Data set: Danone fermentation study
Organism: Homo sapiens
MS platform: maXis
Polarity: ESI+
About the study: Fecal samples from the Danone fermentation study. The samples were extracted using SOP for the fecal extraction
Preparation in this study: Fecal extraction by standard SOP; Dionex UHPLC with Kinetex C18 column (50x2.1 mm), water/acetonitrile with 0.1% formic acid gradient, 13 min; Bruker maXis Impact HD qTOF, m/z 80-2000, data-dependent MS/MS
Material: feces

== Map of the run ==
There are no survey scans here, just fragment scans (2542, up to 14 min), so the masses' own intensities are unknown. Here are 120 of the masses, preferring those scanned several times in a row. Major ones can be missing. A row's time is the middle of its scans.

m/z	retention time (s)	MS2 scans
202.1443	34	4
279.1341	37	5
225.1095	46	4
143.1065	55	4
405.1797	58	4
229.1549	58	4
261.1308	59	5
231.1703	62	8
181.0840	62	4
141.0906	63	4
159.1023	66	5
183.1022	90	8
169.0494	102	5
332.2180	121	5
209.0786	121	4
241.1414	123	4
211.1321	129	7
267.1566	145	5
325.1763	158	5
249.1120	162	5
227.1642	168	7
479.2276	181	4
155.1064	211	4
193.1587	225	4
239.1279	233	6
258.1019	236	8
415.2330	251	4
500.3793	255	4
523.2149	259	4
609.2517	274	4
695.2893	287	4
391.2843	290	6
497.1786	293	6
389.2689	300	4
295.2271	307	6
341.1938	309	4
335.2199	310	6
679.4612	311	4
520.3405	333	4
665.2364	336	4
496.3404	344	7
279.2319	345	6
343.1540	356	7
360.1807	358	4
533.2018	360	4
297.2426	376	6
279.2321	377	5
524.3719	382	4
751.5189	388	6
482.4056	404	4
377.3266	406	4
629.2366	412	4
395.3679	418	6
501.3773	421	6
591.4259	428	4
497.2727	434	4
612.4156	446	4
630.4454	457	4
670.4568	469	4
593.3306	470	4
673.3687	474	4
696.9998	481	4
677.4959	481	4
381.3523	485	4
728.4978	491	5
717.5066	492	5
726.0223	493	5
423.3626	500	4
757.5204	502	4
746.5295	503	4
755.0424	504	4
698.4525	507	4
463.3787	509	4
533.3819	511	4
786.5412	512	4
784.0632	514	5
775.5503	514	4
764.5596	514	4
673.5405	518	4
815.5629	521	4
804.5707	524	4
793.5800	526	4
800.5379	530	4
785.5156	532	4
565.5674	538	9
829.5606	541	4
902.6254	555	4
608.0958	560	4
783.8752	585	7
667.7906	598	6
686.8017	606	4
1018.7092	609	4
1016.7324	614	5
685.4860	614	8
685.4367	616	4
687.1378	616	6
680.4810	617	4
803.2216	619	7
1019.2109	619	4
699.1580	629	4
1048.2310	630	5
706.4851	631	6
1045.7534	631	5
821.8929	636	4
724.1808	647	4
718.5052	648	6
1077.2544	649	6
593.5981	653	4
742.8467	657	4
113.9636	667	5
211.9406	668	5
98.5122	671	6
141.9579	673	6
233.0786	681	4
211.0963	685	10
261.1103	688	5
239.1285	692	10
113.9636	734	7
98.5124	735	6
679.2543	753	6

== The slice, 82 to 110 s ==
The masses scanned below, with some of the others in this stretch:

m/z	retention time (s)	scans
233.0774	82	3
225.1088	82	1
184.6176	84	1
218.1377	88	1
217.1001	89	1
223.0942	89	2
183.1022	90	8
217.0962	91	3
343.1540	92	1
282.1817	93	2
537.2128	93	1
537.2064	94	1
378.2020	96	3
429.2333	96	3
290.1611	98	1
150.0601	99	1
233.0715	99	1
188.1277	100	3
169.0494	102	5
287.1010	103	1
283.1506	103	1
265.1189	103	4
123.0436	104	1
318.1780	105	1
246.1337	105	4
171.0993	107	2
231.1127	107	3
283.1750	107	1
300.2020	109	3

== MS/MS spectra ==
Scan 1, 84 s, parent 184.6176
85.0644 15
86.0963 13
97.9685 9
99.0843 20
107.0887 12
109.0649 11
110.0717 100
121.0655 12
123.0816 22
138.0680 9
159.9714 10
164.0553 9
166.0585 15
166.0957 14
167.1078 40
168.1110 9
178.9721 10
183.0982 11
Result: No annotation.

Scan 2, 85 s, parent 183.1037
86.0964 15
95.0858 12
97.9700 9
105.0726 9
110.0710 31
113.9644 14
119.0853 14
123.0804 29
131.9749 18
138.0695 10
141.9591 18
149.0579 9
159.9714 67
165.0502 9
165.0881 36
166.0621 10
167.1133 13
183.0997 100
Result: Reads as inorganic or metal-containing ion. This scan alone may not settle the call.

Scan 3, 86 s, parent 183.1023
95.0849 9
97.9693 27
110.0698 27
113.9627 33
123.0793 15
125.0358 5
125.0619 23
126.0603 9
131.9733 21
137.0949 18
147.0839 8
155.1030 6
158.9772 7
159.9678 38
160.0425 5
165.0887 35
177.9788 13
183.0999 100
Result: By mass alone: 95.0849 C7H11+.

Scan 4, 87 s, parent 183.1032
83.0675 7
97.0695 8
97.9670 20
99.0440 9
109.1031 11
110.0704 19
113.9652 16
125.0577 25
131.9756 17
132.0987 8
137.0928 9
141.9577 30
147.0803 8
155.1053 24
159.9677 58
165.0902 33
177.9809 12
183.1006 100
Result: Reads as inorganic or metal-containing ion. This scan alone may not settle the call.

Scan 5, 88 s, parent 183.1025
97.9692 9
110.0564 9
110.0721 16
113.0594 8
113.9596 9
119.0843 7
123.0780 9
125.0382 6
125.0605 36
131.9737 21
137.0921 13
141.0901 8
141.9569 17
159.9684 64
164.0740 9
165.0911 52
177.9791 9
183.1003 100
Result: Reads as inorganic or metal-containing ion. This scan alone may not settle the call.

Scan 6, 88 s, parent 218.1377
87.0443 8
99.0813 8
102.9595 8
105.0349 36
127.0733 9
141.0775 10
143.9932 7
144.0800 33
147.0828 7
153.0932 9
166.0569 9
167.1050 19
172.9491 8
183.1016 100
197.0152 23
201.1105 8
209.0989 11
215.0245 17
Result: Ion formula C10H20NO4+; adduct and structure open. This scan alone may not settle the call.

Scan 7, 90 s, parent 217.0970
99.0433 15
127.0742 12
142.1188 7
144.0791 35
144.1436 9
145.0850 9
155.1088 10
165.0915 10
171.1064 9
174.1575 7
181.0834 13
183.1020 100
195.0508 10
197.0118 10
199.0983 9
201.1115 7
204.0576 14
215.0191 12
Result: Ion formula probably C12H13N2O2+. Some main peaks are unassigned, so the spectrum may be mixed.

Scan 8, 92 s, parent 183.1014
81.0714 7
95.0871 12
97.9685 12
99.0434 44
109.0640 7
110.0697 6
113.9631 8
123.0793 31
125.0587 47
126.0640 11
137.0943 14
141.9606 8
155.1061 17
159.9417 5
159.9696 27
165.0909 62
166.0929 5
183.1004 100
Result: C10H15O3+; most likely C10H14O3 as [M+H]+. No structure assigned. This scan alone may not settle the call.
Assigned peaks:
  183.1004 C10H15O3+ (precursor)
  165.0909 C10H13O2+
  155.1061 C9H15O2+
  125.0587 C7H9O2+
  109.0640 C7H9O+
  99.0434 C5H7O2+

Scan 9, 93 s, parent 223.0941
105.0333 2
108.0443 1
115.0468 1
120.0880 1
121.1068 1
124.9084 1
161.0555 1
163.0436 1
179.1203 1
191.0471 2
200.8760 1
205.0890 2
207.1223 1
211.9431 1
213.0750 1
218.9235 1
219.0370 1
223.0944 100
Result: Ion formula probably C10H16NaO4+. This scan alone may not settle the call.

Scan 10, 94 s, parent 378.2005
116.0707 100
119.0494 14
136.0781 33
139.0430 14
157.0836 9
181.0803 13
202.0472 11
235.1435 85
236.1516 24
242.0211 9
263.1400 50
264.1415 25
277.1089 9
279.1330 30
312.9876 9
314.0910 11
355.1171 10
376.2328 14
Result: C19H28N3O5+; most likely C19H27N3O5 as [M+H]+. No structure assigned. This scan alone may not settle the call.
Assigned peaks:
  279.1330 C14H19N2O4+
  236.1516 C13H20N2O2+•
  235.1435 C13H19N2O2+
  119.0494 C8H7O+
  116.0707 C5H10NO2+
Candidates for C19H27N3O5 [M+H]+, with the chance of each:
  Val-Tyr-Pro, CC(C)C(N)C(=O)NC(Cc1ccc(O)cc1)C(=O)N1CCCC1C(=O)O: 0.15
  Tyr-Val-Pro, CC(C)C(NC(=O)C(N)Cc1ccc(O)cc1)C(=O)N1CCCC1C(=O)O: 0.10
  none of these: 0.75

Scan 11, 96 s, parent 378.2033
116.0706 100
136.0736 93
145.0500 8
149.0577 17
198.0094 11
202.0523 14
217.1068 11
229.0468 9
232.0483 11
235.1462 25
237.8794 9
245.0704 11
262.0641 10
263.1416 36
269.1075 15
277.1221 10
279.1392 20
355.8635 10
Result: C19H28N3O5+; most likely C19H27N3O5 as [M+H]+. No structure assigned. This scan alone may not settle the call.
Assigned peaks:
  263.1416 C17H17N3+•
  232.0483 C11H8N2O4+•
  217.1068 C10H17O5+
  149.0577 C7H7N3O+•
  145.0500 C6H9O4+
  116.0706 C5H10NO2+
Candidates for C19H27N3O5 [M+H]+, with the chance of each:
  Val-Tyr-Pro, CC(C)C(N)C(=O)NC(Cc1ccc(O)cc1)C(=O)N1CCCC1C(=O)O: 0.17
  Tyr-Val-Pro, CC(C)C(NC(=O)C(N)Cc1ccc(O)cc1)C(=O)N1CCCC1C(=O)O: 0.12
  none of these: 0.71

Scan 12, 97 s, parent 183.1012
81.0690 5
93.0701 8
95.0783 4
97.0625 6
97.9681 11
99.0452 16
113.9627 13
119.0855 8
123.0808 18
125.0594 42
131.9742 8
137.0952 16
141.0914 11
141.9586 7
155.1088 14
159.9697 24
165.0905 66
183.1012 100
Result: C10H15O3+; most likely C10H14O3 as [M+H]+. No structure assigned.
Assigned peaks:
  183.1012 C10H15O3+ (precursor)
  165.0905 C10H13O2+
  141.0914 C8H13O2+
  137.0952 C9H13O+
  125.0594 C7H9O2+
  123.0808 C8H11O+
  119.0855 C9H11+
  93.0701 C7H9+
  81.0690 C6H9+

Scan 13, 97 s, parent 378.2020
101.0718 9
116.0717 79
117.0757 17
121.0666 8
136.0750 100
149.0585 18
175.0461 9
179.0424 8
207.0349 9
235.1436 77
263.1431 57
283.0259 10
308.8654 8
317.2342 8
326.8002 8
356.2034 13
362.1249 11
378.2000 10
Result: C19H28N3O5+; most likely C19H27N3O5 as [M+H]+. No structure assigned. Likely class: Carboxylic acids and derivatives.
Assigned peaks:
  378.2000 C19H28N3O5+ (precursor)
  235.1436 C13H19N2O2+
  149.0585 C7H7N3O+•
  136.0750 C8H10NO+
  101.0718 C4H9N2O+
Candidates for C19H27N3O5 [M+H]+, with the chance of each:
  Val-Tyr-Pro, CC(C)C(N)C(=O)NC(Cc1ccc(O)cc1)C(=O)N1CCCC1C(=O)O: 0.21
  Tyr-Val-Pro, CC(C)C(NC(=O)C(N)Cc1ccc(O)cc1)C(=O)N1CCCC1C(=O)O: 0.14
  none of these: 0.65

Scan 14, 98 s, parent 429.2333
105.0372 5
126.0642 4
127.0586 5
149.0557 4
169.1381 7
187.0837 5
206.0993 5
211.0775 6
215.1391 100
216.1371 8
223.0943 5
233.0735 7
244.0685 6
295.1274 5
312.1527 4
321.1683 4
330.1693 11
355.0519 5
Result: Ion formula probably C19H33N4O7+.
Assigned peaks:
  330.1693 C17H22N4O3+•
  295.1274 C14H19N2O5+
  215.1391 C10H19N2O3+
  149.0557 C4H9N2O4+

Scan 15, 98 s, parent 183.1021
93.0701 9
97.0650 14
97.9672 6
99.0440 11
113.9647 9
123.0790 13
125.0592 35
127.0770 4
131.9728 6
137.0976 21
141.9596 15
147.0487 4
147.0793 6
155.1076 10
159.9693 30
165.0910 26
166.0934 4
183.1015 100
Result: C10H15O3+; most likely C10H14O3 as [M+H]+. No structure assigned.

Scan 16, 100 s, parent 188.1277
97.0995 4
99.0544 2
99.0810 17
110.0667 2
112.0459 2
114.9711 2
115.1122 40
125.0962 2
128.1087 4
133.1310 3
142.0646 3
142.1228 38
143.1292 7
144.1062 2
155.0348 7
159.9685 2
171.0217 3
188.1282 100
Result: C9H18NO3+; most likely C9H17NO3 as [M+H]+. No structure assigned. This scan alone may not settle the call.
Assigned peaks:
  188.1282 C9H18NO3+ (precursor)
  142.1228 C8H16NO+
  125.0962 C8H13O+
  115.1122 C7H15O+
  99.0810 C6H11O+

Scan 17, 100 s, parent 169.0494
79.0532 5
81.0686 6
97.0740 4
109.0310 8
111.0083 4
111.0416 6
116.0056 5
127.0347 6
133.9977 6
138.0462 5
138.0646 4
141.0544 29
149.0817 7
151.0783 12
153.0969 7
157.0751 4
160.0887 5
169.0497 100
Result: C8H9O4+; most likely C8H8O4 as [M+H]+. No structure assigned.

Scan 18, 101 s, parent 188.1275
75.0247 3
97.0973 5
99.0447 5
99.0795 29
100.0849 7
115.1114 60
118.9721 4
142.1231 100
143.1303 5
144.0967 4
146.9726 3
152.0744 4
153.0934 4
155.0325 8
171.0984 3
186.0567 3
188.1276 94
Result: C9H18NO3+; most likely C9H17NO3 as [M+H]+. No structure assigned. This scan alone may not settle the call.
Assigned peaks:
  188.1276 C9H18NO3+ (precursor)
  142.1231 C8H16NO+
  115.1114 C7H15O+
  99.0795 C6H11O+
  99.0447 C5H7O2+

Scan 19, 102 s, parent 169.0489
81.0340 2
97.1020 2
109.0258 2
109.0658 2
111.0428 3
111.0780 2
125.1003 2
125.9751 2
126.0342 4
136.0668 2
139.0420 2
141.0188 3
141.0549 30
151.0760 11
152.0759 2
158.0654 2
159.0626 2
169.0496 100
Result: C8H9O4+; most likely C8H8O4 as [M+H]+. No structure assigned.
Assigned peaks:
  169.0496 C8H9O4+ (precursor)
  141.0549 C7H9O3+
  141.0188 C6H5O4+
  81.0340 C5H5O+
Candidates for C8H8O4 [M+H]+, with the chance of each:
  2,6-Dimethoxyquinone, COC1=CC(=O)C=C(OC)C1=O: 0.10
  3-hydroxy-4-methoxy-6-oxocyclohexa-2,4-diene-1-carbaldehyde, COC1=CC(=O)C(C=O)C=C1O: 0.06
  3-methoxy-5-methylcyclohex-5-ene-1,2,4-trione, COC1C(=O)C(=O)C=C(C)C1=O: 0.04
  none of these: 0.80

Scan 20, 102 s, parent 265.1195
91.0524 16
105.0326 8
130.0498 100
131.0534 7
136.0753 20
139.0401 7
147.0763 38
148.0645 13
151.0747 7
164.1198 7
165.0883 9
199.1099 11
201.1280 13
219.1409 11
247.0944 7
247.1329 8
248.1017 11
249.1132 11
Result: By mass alone: 147.0763 C5H11N2O3+, 136.0753 C8H10NO+, 130.0498 C5H8NO3+. Commonly read as 136.0753 (tyrosine immonium), though other structures fit.

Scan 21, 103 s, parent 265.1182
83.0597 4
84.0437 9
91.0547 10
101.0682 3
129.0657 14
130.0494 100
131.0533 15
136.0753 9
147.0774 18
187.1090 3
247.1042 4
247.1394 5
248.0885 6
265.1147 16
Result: Tentatively Phenylacetylglutamine, NC(=O)CCC(NC(=O)Cc1ccccc1)C(=O)O (C13H16N2O4, [M+H]+). Likely class: Carboxylic acids and derivatives. This scan alone may not settle the call.
Assigned peaks:
  136.0753 C8H10NO+
  130.0494 C5H8NO3+
  129.0657 C5H9N2O2+
  91.0547 C7H7+
  84.0437 C4H6NO+
  83.0597 C4H7N2+
Candidates for C13H16N2O4 [M+H]+, with the chance of each:
  Phenylacetylglutamine, NC(=O)CCC(NC(=O)Cc1ccccc1)C(=O)O: 0.54
  none of these: 0.46

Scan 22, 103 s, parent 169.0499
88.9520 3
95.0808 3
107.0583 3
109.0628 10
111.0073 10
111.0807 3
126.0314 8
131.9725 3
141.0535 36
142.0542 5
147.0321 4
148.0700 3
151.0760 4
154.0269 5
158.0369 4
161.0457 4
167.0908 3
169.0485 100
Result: Ion formula C8H9O4+; adduct and structure open. This scan alone may not settle the call.

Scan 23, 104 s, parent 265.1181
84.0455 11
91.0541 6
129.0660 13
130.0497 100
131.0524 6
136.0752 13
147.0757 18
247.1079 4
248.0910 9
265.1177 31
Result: [M+H]+, C13H16N2O4, C(CCC(=N)O)(N=C(O)Cc1ccccc1)C(=O)O, Phenylacetylglutamine [level 2]. Class: Carboxylic acids and derivatives.
Assigned peaks:
  265.1177 C13H17N2O4+ (precursor)
  248.0910 C13H14NO4+
  247.1079 C13H15N2O3+
  147.0757 C5H11N2O3+
  136.0752 C8H10NO+
  130.0497 C5H8NO3+
  129.0660 C5H9N2O2+
  91.0541 C7H7+ benzyl/tropylium

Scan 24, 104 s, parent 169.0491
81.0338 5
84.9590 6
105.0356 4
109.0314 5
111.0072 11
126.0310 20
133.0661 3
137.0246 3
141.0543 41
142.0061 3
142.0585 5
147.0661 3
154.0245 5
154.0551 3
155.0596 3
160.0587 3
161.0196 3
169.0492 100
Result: C8H9O4+; most likely C8H8O4 as [M+H]+. No structure assigned.
Assigned peaks:
  169.0492 C8H9O4+ (precursor)
  141.0543 C7H9O3+
  126.0310 C6H6O3+•
  111.0072 C5H3O3+
  81.0338 C5H5O+
Candidates for C8H8O4 [M+H]+, with the chance of each:
  2,6-Dimethoxyquinone, COC1=CC(=O)C=C(OC)C1=O: 0.13
  2-hydroxy-5-methoxy-3-methylcyclohexa-2,5-diene-1,4-dione, COC1=CC(=O)C(O)=C(C)C1=O: 0.07
  3-methoxy-6-methylcyclohex-5-ene-1,2,4-trione, COC1C(=O)C=C(C)C(=O)C1=O: 0.07
  none of these: 0.73

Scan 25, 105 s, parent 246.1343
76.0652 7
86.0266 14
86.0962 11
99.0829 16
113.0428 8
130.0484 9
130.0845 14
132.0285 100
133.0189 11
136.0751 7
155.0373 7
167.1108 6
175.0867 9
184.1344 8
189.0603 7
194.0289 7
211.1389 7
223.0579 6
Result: Ion formula probably C11H20NO5+. This scan alone may not settle the call.
Assigned peaks:
  136.0751 C8H10NO+
  132.0285 C4H6NO4+
  86.0962 C5H12N+

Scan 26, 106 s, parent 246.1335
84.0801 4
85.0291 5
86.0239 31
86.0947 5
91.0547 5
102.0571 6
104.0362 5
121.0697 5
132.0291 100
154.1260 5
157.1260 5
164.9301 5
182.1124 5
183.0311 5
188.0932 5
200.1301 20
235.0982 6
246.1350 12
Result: Ion formula probably C11H20NO5+. This scan alone may not settle the call.
Assigned peaks:
  246.1350 C11H20NO5+ (precursor)
  132.0291 C4H6NO4+
  91.0547 C7H7+
  86.0239 C3H4NO2+
  85.0291 C4H5O2+
  84.0801 C5H10N+

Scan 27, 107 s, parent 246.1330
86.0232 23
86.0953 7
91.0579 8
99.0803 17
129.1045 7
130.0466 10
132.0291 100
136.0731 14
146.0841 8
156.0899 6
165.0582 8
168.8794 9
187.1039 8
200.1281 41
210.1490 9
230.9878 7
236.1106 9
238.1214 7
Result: C11H20NO5+; most likely C11H19NO5 as [M+H]+. No structure assigned. Likely class: Carboxylic acids and derivatives.
Assigned peaks:
  200.1281 C10H18NO3+
  132.0291 C4H6NO4+
  99.0803 C6H11O+
  86.0232 C3H4NO2+

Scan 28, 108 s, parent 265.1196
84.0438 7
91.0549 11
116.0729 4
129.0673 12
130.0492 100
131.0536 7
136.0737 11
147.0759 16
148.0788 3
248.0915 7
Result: C13H16N2O4, seen as [M+H]+; assigned to Phenylacetylglutamine, NC(=O)CCC(NC(=O)Cc1ccccc1)C(=O)O. Likely class: Carboxylic acids and derivatives.
Assigned peaks:
  248.0915 C13H14NO4+
  147.0759 C5H11N2O3+
  130.0492 C5H8NO3+
  91.0549 C7H7+ benzyl/tropylium
  84.0438 C4H6NO+
Candidates for C13H16N2O4 [M+H]+, with the chance of each:
  Phenylacetylglutamine, NC(=O)CCC(NC(=O)Cc1ccccc1)C(=O)O: 0.93
  none of these: 0.07

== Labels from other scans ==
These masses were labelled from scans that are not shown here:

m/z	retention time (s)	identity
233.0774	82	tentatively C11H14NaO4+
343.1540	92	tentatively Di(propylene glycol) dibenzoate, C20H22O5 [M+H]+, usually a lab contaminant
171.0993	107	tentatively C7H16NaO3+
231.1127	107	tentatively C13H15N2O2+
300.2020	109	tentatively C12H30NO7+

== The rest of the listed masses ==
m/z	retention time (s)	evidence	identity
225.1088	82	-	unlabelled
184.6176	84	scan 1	unlabelled
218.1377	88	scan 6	probably C10H20NO4+
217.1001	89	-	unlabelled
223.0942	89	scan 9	tentatively C10H16NaO4+
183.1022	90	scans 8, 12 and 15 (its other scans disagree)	probably C10H14O3 [M+H]+
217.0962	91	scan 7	tentatively C12H13N2O2+ (the spectrum may be mixed)
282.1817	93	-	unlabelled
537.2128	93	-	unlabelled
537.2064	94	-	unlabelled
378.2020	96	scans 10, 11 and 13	probably C19H27N3O5 [M+H]+
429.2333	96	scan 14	tentatively C19H33N4O7+
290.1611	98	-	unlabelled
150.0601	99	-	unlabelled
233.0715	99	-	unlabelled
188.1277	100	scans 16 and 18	probably C9H17NO3 [M+H]+
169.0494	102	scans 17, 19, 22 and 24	probably C8H8O4 [M+H]+
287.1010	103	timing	probably [M+Na]+ of the molecule that gives 265.1189 (putatively Phenylacetylglutamine)
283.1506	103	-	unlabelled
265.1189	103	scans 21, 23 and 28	putatively Phenylacetylglutamine, C13H16N2O4 [M+H]+
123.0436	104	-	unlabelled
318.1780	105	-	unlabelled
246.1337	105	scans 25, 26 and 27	probably C11H19NO5 [M+H]+
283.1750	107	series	likely a PEG-type polymer or detergent, in a series with steps of C2H4O

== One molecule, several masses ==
- At 103 s, 2 masses probably come from one molecule, putatively Phenylacetylglutamine (C13H16N2O4): 265.1189 [M+H]+ and 287.1010 [M+Na]+.